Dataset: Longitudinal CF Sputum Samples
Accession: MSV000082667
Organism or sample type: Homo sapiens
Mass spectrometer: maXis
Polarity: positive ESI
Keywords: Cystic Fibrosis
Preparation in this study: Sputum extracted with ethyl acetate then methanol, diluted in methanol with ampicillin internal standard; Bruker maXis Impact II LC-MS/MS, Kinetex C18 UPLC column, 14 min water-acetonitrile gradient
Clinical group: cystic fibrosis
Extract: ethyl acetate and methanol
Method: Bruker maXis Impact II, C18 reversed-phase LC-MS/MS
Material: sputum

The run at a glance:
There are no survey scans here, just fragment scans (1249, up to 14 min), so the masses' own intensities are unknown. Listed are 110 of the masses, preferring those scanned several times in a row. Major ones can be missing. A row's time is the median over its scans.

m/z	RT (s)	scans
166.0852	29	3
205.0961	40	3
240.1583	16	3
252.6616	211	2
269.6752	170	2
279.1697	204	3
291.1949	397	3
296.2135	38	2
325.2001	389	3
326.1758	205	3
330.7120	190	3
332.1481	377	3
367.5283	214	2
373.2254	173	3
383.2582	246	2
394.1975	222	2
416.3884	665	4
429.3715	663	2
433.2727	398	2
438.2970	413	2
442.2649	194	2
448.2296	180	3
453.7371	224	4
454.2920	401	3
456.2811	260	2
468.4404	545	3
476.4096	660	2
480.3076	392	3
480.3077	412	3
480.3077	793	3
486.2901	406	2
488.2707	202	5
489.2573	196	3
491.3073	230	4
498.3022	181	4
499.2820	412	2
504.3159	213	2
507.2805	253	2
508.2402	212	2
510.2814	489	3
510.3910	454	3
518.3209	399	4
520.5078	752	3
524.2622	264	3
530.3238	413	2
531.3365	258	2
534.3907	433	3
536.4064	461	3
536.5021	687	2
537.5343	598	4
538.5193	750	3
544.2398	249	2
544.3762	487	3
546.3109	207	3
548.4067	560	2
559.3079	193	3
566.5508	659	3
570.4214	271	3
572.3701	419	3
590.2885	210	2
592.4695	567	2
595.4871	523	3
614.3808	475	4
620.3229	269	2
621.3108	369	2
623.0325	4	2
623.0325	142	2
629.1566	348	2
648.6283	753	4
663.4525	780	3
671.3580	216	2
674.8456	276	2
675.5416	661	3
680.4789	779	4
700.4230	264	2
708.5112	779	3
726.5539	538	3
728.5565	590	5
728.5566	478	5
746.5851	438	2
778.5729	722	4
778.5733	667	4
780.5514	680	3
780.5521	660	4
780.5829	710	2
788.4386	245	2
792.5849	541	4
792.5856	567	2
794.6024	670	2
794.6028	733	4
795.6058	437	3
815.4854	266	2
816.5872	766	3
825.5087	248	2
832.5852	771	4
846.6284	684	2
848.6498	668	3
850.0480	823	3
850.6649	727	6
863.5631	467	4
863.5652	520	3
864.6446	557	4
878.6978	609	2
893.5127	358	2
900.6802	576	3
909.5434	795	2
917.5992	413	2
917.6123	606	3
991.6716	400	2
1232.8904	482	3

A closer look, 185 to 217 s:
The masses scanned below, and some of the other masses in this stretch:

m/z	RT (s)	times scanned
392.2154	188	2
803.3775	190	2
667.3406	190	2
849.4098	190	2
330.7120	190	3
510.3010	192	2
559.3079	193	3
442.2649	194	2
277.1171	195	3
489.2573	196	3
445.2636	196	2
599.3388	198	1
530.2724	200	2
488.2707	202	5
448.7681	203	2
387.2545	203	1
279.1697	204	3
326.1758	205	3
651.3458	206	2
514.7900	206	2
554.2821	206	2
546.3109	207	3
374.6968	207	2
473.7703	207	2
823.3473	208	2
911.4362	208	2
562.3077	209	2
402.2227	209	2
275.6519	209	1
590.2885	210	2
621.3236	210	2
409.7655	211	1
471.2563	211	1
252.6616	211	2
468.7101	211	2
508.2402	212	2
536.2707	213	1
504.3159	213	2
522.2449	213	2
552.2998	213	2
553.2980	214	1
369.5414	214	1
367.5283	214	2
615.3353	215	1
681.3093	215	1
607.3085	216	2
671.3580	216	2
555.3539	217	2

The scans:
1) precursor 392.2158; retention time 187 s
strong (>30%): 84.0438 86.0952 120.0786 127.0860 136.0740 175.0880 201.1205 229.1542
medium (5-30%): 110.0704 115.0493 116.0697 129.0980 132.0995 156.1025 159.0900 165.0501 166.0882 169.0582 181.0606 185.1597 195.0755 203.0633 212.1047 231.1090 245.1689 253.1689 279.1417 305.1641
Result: Ion formula probably C20H30N3O5+. A better scan would help confirm this.

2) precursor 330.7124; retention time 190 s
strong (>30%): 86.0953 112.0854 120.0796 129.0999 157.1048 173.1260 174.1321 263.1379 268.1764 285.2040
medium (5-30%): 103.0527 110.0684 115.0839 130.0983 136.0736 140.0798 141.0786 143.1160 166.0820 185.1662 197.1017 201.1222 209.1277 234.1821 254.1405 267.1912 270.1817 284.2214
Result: By mass alone: 120.0796 C8H10N+, 86.0953 C5H12N+. Often a marker: 120.0796 (phenylalanine immonium), 86.0953 (leucine or isoleucine immonium); isomers are possible. Formula: undetermined. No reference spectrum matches.

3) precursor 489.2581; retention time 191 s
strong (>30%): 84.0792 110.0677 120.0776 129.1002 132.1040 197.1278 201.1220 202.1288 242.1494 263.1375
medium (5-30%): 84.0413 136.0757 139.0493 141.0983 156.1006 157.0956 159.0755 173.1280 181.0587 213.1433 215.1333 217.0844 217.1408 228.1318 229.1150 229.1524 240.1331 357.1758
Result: By mass alone: 159.0755 C6H11N2O3+, 156.1006 C8H14NO2+, 139.0493 C6H7N2O2+. Formula: undetermined. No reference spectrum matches.

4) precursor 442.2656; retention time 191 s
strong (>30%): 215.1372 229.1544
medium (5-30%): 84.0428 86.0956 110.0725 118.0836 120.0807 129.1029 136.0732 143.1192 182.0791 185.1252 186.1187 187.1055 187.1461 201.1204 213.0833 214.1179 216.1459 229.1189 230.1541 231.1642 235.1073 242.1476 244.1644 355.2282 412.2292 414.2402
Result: By mass alone: 86.0956 C5H12N+. Formula: undetermined. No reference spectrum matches.

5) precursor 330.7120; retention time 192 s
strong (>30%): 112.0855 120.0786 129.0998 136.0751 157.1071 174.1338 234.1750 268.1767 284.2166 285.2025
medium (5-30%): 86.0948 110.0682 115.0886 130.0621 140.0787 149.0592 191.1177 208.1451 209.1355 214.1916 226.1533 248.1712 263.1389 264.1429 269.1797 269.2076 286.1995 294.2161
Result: By mass alone: 112.0855 C5H10N3+. Formula: undetermined. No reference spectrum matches.

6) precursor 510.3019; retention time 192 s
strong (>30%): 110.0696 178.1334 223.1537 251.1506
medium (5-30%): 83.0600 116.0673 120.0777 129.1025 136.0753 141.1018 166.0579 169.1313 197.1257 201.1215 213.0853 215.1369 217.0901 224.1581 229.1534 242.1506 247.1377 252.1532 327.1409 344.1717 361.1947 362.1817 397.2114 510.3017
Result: Likely formula C23H39N7O6 ([M+H]+, ion C23H40N7O6+).
Annotated peaks: m/z 83.0600 C4H7N2+ | m/z 110.0696 C5H8N3+ | m/z 136.0753 C8H10NO+ | m/z 141.1018 C7H13N2O+ | m/z 178.1334 C10H16N3+ | m/z 197.1257 C8H15N5O+• | m/z 201.1215 C9H17N2O3+ | m/z 213.0853 C9H13N2O4+ | m/z 215.1369 C10H19N2O3+ | m/z 223.1537 C11H19N4O+ | m/z 229.1534 C11H21N2O3+ | m/z 247.1377 C9H19N4O4+ | m/z 251.1506 C14H21NO3+• | m/z 344.1717 C19H24N2O4+• | m/z 361.1947 C17H25N6O3+ loss of C6H15NO3 | m/z 510.3017 precursor

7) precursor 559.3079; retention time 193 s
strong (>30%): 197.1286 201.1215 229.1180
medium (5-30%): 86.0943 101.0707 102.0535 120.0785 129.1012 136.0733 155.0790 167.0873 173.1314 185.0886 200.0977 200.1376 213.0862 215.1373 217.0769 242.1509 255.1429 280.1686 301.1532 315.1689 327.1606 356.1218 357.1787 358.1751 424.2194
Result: Ion formula probably C24H43N6O9+. A better scan would help confirm this.
Annotated peaks: m/z 101.0707 C4H9N2O+ | m/z 102.0535 C4H8NO2+ | m/z 129.1012 C6H13N2O+ | m/z 136.0733 C6H8N4+• | m/z 155.0790 C5H9N5O+• | m/z 173.1314 C13H17+ | m/z 185.0886 C6H11N5O2+• | m/z 200.1376 C9H18N3O2+ | m/z 201.1215 C9H17N2O3+ | m/z 215.1373 C10H19N2O3+ | m/z 229.1180 C11H13N6+ | m/z 280.1686 C19H22NO+ | m/z 301.1532 C17H21N2O3+ | m/z 327.1606 C9H23N6O7+ | m/z 424.2194 C22H28N6O3+•

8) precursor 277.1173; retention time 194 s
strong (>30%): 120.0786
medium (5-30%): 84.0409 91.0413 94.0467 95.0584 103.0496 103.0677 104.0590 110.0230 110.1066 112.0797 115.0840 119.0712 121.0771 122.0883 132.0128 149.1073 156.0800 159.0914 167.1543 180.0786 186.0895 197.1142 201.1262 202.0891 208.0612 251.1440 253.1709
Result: The ion is C14H17N2O4+. A better scan would help confirm this.

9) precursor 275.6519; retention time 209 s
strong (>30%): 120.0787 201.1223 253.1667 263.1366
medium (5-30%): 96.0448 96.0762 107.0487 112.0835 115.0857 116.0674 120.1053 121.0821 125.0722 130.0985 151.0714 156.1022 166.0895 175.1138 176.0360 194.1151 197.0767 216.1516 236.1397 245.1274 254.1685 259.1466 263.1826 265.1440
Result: Formula: undetermined. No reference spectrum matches.

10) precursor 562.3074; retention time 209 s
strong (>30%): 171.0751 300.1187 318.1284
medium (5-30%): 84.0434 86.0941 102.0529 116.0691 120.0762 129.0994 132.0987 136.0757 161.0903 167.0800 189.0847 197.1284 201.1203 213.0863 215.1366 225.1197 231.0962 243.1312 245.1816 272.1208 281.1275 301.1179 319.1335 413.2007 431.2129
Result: Likely formula C24H43N5O10 ([M+H]+, ion C24H44N5O10+).
Annotated peaks: m/z 84.0434 C4H6NO+ | m/z 116.0691 C5H10NO2+ | m/z 120.0762 C3H10N3O2+ | m/z 136.0757 C8H10NO+ | m/z 161.0903 C6H13N2O3+ | m/z 167.0800 C8H11N2O2+ | m/z 171.0751 C7H11N2O3+ | m/z 213.0863 C9H13N2O4+ | m/z 231.0962 C9H15N2O5+ | m/z 243.1312 C9H17N5O3+• | m/z 281.1275 C17H17N2O2+ | m/z 301.1179 C19H15N3O+• | m/z 318.1284 C12H20N3O7+ | m/z 413.2007 C18H29N4O7+ loss of C6H15NO3

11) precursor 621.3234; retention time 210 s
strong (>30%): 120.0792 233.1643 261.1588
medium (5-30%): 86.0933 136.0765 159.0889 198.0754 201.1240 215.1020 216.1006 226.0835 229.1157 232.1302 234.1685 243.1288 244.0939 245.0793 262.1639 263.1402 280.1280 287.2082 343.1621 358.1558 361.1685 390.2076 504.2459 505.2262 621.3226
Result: Likely formula C29H44N6O9 ([M+H]+, ion C29H45N6O9+). Likely class: Carboxylic acids and derivatives.
Structure candidates for C29H44N6O9 [M+H]+, most likely first: 6% CCC(C)C(NC(=O)C(N)Cc1ccccc1)C(=O)NC(CCC(=O)O)C(=O)NC(CC(N)=O)C(=O)NC(C(=O)O)C(C)C (in silico) | 5% CC(C)CC(NC(=O)C(N)Cc1ccccc1)C(=O)NC(CCC(=O)O)C(=O)NC(CC(N)=O)C(=O)NC(C(=O)O)C(C)C (in silico) | 89% something else
Annotated peaks: m/z 120.0792 C8H10N+ | m/z 216.1006 C13H14NO2+ | m/z 226.0835 C12H10N4O+• | m/z 232.1302 C12H16N4O+• | m/z 243.1288 C6H19N4O6+ | m/z 244.0939 C12H12N4O2+• | m/z 245.0793 C14H13O4+ | m/z 261.1588 C15H21N2O2+ | m/z 280.1280 C13H18N3O4+ | m/z 343.1621 C19H23N2O4+ | m/z 358.1558 C10H24N5O9+ | m/z 361.1685 C14H25N4O7+ | m/z 390.2076 C16H30N4O7+• | m/z 505.2262 C24H33N4O8+ loss of C5H12N2O | m/z 621.3226 precursor

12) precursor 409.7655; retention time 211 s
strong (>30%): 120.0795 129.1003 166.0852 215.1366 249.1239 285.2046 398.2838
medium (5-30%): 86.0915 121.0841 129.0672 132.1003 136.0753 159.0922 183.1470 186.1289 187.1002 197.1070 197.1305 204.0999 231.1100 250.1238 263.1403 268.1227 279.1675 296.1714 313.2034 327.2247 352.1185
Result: By mass alone: 136.0753 C8H10NO+, 120.0795 C8H10N+. Often a marker: 136.0753 (tyrosine immonium), 120.0795 (phenylalanine immonium); isomers are possible. Formula: undetermined. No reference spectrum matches.

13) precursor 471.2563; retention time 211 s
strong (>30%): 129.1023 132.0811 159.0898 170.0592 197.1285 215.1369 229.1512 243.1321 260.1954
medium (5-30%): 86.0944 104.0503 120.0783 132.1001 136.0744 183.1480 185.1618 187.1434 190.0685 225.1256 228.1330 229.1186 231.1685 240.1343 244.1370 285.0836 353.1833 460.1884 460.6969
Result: Ion formula probably C20H35N6O7+. This spectrum alone may not be enough to confirm it.
Annotated peaks: m/z 129.1023 C6H13N2O+ | m/z 136.0744 C8H10NO+ | m/z 159.0898 C10H11N2+ | m/z 170.0592 C11H8NO+ | m/z 183.1480 C10H19N2O+ | m/z 187.1434 C9H19N2O2+ | m/z 215.1369 C10H19N2O3+ | m/z 225.1256 C16H17O+ | m/z 228.1330 C10H18N3O3+ | m/z 229.1186 C11H13N6+ | m/z 231.1685 C11H23N2O3+ | m/z 243.1321 C11H19N2O4+ | m/z 260.1954 C12H26N3O3+ | m/z 353.1833 C19H23N5O2+•

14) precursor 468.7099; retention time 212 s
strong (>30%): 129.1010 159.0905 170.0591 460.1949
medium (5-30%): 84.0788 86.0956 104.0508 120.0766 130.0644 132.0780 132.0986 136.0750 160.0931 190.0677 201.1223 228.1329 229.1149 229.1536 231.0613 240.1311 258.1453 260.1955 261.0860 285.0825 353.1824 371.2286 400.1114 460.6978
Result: By mass alone: 159.0905 C10H11N2+, 136.0750 C8H10NO+, 130.0644 C9H8N+, 86.0956 C5H12N+. Often a marker: 159.0905 (tryptophan immonium), 130.0644 (indole methylene); isomers are possible. Formula: undetermined. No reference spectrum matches.

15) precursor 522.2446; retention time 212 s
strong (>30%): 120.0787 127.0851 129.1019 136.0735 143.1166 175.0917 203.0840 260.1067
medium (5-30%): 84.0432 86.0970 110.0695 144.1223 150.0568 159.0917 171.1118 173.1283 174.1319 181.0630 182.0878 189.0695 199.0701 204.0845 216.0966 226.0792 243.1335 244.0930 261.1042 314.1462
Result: By mass alone: 171.1118 C8H15N2O2+, 143.1166 C7H15N2O+, 129.1019 C6H13N2O+, 84.0432 C4H6NO+. Formula: undetermined. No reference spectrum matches.

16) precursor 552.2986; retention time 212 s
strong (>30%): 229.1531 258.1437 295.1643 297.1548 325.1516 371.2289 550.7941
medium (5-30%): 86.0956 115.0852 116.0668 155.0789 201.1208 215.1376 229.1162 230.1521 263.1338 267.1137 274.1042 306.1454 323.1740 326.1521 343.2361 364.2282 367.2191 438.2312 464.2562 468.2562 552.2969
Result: By mass alone: 115.0852 C5H11N2O+, 86.0956 C5H12N+. Often a marker: 86.0956 (leucine or isoleucine immonium); isomers are possible. Formula: undetermined. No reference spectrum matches.

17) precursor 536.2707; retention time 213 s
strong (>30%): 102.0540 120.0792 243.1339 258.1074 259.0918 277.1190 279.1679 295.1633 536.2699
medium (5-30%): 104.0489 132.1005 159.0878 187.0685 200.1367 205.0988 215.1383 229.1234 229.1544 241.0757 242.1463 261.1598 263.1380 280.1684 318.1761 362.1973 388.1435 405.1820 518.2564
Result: Ion formula probably C25H38N5O8+.
Annotated peaks: m/z 102.0540 C4H8NO2+ | m/z 104.0489 C7H6N+ | m/z 120.0792 C8H10N+ | m/z 132.1005 C6H14NO2+ | m/z 187.0685 C5H9N5O3+• | m/z 205.0988 C16H13+ | m/z 215.1383 C10H19N2O3+ | m/z 241.0757 C5H13N4O7+ | m/z 258.1074 C10H16N3O5+ | m/z 259.0918 C10H15N2O6+ | m/z 263.1380 C14H19N2O3+ | m/z 277.1190 C17H15N3O+• | m/z 279.1679 C15H23N2O3+ | m/z 295.1633 C15H23N2O4+ | m/z 362.1973 C23H26N2O2+• | m/z 388.1435 C14H22N5O8+ loss of C11H16 | m/z 405.1820 C15H27N5O8+• | m/z 518.2564 C25H36N5O7+ loss of H2O | m/z 536.2699 precursor

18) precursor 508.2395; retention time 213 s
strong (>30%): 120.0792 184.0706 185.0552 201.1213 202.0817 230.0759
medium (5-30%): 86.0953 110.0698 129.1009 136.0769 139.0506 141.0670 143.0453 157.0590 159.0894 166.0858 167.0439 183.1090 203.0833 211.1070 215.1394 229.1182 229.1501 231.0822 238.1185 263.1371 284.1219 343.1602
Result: By mass alone: 157.0590 C6H9N2O3+, 86.0953 C5H12N+. Formula: undetermined. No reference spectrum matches.

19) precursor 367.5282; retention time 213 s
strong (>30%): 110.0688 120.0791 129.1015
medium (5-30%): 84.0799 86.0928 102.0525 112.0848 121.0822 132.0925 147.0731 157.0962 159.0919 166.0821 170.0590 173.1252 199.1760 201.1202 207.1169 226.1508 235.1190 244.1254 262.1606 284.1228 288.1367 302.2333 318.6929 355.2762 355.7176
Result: By mass alone: 157.0962 C7H13N2O2+, 129.1015 C6H13N2O+, 84.0799 C5H10N+. Often a marker: 84.0799 (lysine or pipecolate immonium); isomers are possible. Formula: undetermined. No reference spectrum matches.

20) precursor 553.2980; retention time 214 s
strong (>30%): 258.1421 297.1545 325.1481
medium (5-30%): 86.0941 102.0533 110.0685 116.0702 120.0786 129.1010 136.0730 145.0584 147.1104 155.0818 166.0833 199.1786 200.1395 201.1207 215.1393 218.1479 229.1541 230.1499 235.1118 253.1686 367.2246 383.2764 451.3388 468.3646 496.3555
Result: Ion formula probably C25H41N6O8+. This ion alone may not settle the call.
Annotated peaks: m/z 116.0702 C5H10NO2+ | m/z 129.1010 C6H13N2O+ | m/z 199.1786 C11H23N2O+ | m/z 215.1393 C13H17N3+• | m/z 218.1479 C9H20N3O3+ | m/z 229.1541 C11H21N2O3+ | m/z 253.1686 C17H21N2+ | m/z 297.1545 C13H21N4O4+ | m/z 325.1481 C14H21N4O5+

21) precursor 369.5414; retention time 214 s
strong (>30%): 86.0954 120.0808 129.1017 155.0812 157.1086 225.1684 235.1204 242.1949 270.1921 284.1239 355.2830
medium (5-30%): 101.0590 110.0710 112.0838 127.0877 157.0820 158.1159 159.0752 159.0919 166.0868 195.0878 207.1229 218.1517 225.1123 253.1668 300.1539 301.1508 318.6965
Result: By mass alone: 159.0752 C6H11N2O3+, 129.1017 C6H13N2O+, 101.0590 C5H9O2+, 86.0954 C5H12N+. Often a marker: 86.0954 (leucine or isoleucine immonium); isomers are possible. Formula: undetermined. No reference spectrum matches.

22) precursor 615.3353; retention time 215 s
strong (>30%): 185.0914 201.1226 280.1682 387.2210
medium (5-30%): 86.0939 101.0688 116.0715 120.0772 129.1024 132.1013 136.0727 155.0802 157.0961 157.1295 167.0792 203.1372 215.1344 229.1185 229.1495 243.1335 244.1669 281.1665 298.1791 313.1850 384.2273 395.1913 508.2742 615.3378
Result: Ion formula probably C27H47N6O10+. A better scan would help confirm this.
Annotated peaks: m/z 132.1013 C6H14NO2+ | m/z 155.0802 C7H11N2O2+ | m/z 157.0961 C7H13N2O2+ | m/z 167.0792 C6H9N5O+• | m/z 185.0914 C8H13N2O3+ | m/z 201.1226 C9H17N2O3+ | m/z 203.1372 C9H19N2O3+ | m/z 229.1185 C11H13N6+ | m/z 243.1335 C12H15N6+ | m/z 280.1682 C19H22NO+ | m/z 298.1791 C19H24NO2+ | m/z 313.1850 C14H25N4O4+ | m/z 508.2742 C24H38N5O7+ loss of C3H9NO3 | m/z 615.3378 precursor

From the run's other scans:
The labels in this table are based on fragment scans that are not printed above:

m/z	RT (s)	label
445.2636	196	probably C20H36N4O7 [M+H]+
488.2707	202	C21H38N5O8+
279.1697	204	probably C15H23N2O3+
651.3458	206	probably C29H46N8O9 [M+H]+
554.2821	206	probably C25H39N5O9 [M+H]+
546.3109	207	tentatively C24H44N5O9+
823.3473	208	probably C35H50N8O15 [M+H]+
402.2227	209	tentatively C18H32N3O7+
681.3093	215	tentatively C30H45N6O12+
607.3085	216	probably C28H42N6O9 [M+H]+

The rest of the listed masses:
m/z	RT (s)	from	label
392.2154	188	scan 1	tentatively C20H30N3O5+
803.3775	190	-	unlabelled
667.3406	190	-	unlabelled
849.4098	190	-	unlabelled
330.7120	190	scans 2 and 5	unlabelled
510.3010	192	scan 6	probably C23H39N7O6 [M+H]+
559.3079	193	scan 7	tentatively C24H43N6O9+
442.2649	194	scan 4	unlabelled
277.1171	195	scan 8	probably C14H17N2O4+
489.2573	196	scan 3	unlabelled
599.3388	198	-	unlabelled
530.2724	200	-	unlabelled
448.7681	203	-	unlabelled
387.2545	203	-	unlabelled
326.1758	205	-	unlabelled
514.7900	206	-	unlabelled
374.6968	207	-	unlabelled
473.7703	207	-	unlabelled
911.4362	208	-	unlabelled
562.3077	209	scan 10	probably C24H43N5O10 [M+H]+
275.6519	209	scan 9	unlabelled
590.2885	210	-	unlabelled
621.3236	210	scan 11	probably C29H44N6O9 [M+H]+
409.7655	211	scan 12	unlabelled
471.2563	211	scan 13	tentatively C20H35N6O7+
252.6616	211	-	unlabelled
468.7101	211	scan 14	unlabelled
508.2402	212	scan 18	unlabelled
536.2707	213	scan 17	tentatively C25H38N5O8+
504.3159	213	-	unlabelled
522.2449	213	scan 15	unlabelled
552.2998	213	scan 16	unlabelled
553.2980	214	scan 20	tentatively C25H41N6O8+
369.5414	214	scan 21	unlabelled
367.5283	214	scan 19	unlabelled
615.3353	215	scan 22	tentatively C27H47N6O10+
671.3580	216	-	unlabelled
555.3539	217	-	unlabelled